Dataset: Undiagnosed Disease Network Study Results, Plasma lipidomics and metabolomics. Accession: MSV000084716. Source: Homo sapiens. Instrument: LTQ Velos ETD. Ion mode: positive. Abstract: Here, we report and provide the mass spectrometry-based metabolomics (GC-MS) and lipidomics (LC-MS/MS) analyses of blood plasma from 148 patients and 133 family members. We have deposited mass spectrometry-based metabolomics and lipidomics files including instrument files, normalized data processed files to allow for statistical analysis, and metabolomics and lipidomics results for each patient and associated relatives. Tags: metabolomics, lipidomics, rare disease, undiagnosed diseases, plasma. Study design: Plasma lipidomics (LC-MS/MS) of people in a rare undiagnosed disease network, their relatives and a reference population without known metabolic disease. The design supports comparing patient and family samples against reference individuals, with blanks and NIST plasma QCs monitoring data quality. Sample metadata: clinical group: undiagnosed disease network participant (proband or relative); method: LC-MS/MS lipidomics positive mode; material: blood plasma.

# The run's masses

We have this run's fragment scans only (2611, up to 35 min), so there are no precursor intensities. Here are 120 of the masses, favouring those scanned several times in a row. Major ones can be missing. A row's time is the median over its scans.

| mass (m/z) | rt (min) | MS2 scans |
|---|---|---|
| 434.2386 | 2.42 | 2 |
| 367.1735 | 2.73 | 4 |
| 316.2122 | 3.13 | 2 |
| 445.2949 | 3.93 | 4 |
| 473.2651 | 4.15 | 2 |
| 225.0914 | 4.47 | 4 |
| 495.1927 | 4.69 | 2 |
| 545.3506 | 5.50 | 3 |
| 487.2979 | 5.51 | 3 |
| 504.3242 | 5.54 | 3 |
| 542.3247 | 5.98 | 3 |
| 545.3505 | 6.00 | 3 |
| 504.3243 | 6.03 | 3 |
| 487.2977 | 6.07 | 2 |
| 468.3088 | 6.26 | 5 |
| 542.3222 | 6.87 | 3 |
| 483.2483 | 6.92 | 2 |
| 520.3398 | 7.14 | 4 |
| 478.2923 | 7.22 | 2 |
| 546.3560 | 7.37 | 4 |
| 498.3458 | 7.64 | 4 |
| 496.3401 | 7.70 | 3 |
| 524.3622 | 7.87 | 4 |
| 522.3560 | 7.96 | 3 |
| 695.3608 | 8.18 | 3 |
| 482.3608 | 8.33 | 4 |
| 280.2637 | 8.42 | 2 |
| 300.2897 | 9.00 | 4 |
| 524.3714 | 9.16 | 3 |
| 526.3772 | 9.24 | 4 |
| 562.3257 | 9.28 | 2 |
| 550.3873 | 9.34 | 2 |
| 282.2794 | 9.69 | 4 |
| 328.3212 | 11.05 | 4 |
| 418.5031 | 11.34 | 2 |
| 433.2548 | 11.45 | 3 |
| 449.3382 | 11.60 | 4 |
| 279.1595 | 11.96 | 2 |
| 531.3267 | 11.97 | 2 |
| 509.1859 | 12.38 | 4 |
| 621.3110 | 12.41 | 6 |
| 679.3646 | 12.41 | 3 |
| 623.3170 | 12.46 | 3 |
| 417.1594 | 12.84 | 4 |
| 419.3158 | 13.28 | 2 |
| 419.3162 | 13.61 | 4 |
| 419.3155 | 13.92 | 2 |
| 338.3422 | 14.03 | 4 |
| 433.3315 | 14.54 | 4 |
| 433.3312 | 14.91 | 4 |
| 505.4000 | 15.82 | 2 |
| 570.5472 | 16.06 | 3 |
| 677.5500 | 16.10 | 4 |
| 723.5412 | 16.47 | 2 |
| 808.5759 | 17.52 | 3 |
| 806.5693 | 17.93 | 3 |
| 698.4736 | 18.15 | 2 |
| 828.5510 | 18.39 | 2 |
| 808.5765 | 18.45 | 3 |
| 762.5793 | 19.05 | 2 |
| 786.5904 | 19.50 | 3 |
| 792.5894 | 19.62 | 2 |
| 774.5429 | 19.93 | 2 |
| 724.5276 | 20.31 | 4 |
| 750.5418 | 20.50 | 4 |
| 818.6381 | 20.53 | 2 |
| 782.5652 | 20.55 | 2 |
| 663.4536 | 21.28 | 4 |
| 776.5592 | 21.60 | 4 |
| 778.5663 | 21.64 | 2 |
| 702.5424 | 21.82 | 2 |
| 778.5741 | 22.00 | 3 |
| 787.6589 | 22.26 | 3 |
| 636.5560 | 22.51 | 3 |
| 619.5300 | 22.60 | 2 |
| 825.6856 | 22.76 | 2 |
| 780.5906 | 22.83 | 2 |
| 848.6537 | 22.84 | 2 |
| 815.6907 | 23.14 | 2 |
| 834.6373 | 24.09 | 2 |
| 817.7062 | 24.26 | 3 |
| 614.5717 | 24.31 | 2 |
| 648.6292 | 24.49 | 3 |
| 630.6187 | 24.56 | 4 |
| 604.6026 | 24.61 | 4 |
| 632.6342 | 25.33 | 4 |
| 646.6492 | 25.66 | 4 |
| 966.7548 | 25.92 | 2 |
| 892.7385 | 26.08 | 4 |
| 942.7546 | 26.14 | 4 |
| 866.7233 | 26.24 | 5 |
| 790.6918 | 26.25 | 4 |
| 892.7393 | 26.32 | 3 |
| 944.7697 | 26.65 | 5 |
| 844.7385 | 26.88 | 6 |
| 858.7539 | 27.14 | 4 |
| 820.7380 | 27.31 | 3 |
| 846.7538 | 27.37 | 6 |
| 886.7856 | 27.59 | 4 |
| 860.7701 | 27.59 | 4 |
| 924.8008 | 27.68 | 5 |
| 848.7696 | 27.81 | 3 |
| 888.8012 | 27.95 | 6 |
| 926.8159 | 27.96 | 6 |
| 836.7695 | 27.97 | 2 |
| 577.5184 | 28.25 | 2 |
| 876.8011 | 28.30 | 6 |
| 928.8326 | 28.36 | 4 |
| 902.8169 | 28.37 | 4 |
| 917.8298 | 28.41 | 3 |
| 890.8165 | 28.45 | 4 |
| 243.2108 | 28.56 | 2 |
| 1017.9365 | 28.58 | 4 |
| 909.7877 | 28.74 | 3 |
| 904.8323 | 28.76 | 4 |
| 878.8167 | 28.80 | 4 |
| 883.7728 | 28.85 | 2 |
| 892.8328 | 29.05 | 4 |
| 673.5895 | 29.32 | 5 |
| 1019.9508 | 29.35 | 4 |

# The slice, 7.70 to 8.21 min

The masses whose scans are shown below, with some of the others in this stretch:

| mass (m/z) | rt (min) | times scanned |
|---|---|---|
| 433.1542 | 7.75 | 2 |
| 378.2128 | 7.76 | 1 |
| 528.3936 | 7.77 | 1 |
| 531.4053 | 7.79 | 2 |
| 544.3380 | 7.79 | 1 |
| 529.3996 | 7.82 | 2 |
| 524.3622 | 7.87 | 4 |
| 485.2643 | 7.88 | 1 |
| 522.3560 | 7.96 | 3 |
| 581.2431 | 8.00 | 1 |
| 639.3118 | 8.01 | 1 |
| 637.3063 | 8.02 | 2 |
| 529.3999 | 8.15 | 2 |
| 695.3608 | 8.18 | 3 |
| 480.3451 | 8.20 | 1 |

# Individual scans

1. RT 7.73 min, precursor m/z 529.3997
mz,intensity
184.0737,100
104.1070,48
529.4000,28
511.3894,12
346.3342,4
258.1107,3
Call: Precursor loses H2O to 511.3894. Ranked ion formulas (unconfirmed): C32H53N2O4+, score 0.82; C25H58N2O7P+, score 0.16. The first would be C32H52N2O4 as [M+H]+. If C32H53N2O4+: assigned ions: 511.3894 C32H51N2O3+, 104.1070 C5H14NO+.

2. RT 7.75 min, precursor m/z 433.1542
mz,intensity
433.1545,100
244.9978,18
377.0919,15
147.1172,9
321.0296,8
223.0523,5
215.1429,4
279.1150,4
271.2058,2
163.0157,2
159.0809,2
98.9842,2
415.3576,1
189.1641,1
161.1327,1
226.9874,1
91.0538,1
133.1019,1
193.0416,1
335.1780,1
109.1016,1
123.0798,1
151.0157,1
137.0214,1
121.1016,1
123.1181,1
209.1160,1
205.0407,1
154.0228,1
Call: Precursor loses C4H8 to 377.0919. Fragments with one fitting formula: 161.1327 C12H17+, 147.1172 C11H15+. Ranked ion formulas (unconfirmed): C19H31O7P2+, score 0.22.

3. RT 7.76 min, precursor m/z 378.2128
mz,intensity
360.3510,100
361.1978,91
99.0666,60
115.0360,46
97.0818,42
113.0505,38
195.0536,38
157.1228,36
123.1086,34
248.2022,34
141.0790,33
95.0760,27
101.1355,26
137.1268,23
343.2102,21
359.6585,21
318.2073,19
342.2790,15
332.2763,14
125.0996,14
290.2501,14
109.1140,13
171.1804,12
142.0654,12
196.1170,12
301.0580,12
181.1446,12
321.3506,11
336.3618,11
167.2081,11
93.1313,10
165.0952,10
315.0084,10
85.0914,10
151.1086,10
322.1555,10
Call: Fragments with one fitting formula: 157.1228 C9H17O2+, 142.0654 C10H8N+, 99.0666 C3H7N4+.

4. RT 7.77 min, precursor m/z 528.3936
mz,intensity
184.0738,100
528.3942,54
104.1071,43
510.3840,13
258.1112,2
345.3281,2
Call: Precursor loses H2O to 510.3840. Fragments with one fitting formula: 104.1071 C5H14NO+. Commonly read as 104.1071 (choline), though other structures fit.

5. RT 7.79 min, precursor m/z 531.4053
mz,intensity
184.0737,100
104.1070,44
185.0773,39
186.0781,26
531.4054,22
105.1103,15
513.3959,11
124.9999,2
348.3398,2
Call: Precursor loses H2O to 513.3959. Fragments with one fitting formula: 104.1070 C5H14NO+. Commonly read as 104.1070 (choline), though other structures fit.

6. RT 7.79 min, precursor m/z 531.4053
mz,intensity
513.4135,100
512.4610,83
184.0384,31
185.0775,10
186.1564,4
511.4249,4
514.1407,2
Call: Ion formula probably C33H55O5+. A better scan would help confirm this. Much of the strong signal is not assigned to this ion.

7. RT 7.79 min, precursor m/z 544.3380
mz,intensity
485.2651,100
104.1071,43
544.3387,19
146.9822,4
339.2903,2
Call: Tentatively the lipid LPC 18:1 (C26H52NO7P, [M+Na]+). Another ion of the same compound would help confirm this.
Assigned peaks:
544.3387 C26H52NNaO7P+ (precursor)
485.2651 C23H43NaO7P+ (C3H9N lost)
146.9822 C2H5NaO4P+
104.1071 C5H14NO+

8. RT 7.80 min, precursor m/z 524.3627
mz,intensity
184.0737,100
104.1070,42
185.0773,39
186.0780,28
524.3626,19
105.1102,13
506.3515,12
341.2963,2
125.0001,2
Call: Ion formula C26H53NO7P+; adduct and structure open. The selected precursor is its M+2 isotope peak.

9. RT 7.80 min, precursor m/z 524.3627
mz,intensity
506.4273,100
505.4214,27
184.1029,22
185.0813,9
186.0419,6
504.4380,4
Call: Ion formula C26H53NO7P+; adduct and structure open. The selected precursor is its M+2 isotope peak.

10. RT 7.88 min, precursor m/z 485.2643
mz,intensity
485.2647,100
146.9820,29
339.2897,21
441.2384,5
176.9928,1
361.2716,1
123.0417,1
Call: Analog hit: LPA 18:1 | [M+Na]+ | delta +26.0157 | +C2H2. Likely C23H43O7P, observed as [M+Na]+. Treat the relationship as a lead only.
Assigned peaks:
485.2647 C23H43NaO7P+ (precursor)
361.2716 C21H38NaO3+
339.2897 C21H39O3+
176.9928 C3H7NaO5P+
146.9820 C2H5NaO4P+

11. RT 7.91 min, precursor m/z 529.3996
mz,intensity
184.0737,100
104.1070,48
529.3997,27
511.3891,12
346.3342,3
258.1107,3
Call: Precursor loses H2O to 511.3891. Ranked ion formulas (unconfirmed): C32H53N2O4+, score 0.79; C25H58N2O7P+, score 0.18. The first would be C32H52N2O4 as [M+H]+. If C32H53N2O4+: fragment formulas: 511.3891 C32H51N2O3+, 104.1070 C5H14NO+.

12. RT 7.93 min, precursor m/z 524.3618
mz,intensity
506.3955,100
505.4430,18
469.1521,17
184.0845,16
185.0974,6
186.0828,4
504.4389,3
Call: Ion formula probably C26H53NO7P+. The selected precursor is its M+2 isotope peak.

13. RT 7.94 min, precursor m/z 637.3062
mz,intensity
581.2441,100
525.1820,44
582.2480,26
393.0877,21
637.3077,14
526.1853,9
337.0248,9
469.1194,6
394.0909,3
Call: Ion formula probably C33H51O8P2+.
Assigned peaks:
637.3077 C33H51O8P2+ (precursor)
581.2441 C29H43O8P2+ (C4H8 lost)
525.1820 C25H35O8P2+
469.1194 C21H27O8P2+
393.0877 C15H23O8P2+
Chance of each structure for C33H50O8P2 [M+H]+:
CC(C)(C)c1ccc(OP2(=O)OCC3(CO2)COP(=O)(Oc2ccc(C(C)(C)C)cc2C(C)(C)C)OC3)c(C(C)(C)C)c1 0.47
none of these 0.53

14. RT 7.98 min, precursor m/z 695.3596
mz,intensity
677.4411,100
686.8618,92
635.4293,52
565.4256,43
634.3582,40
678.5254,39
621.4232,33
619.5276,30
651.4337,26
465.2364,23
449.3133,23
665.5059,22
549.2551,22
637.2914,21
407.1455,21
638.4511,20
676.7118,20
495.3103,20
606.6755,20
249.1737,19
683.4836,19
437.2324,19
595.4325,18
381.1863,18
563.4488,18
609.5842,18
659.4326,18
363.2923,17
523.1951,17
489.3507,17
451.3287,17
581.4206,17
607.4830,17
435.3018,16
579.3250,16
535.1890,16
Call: Ion formula probably C35H57N2O8P2+. Another ion of the same compound would help confirm this.

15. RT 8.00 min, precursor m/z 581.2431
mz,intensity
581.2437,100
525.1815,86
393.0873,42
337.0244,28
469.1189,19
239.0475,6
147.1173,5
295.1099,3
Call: Precursor loses C4H8 to 525.1815. Fragments with one fitting formula: 147.1173 C11H15+. Ranked ion formulas (unconfirmed): C29H43O8P2+, score 0.17.

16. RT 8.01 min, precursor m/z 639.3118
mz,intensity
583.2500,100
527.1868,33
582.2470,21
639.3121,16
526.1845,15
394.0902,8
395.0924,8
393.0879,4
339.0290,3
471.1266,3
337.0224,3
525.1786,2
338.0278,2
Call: Precursor loses C4H8 to 583.2500. Ranked ion formulas (unconfirmed): C31H47N2O12+, score 0.17.

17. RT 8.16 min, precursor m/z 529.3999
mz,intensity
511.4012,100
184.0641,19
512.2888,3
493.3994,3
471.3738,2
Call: Ion formula probably C32H53N2O4+. A better scan would help confirm this. Much of the strong signal is not assigned to this ion.

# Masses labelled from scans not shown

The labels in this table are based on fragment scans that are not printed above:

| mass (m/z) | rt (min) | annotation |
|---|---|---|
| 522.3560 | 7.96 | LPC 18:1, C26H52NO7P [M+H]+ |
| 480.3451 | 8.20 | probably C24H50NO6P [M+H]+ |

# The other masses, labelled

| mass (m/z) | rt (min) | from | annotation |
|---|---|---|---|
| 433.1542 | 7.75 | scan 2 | unknown |
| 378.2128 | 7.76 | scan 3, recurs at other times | unknown (perhaps background, or a peak's tail) |
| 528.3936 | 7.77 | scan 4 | unknown |
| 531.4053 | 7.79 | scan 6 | tentatively C33H55O5+ (the spectrum may be mixed) |
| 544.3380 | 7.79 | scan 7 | tentatively LPC 18:1, C26H52NO7P [M+Na]+ |
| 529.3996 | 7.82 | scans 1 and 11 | unknown |
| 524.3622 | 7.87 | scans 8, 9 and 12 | perhaps an isotope peak of C26H53NO7P+ |
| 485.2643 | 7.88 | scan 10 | probably C23H43O7P [M+Na]+ |
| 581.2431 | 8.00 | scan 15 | unknown |
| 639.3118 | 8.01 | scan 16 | unknown |
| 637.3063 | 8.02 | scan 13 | tentatively C33H51O8P2+ |
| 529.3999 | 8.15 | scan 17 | tentatively C32H53N2O4+ (the spectrum may be mixed) |
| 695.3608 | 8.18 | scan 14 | tentatively C35H57N2O8P2+ |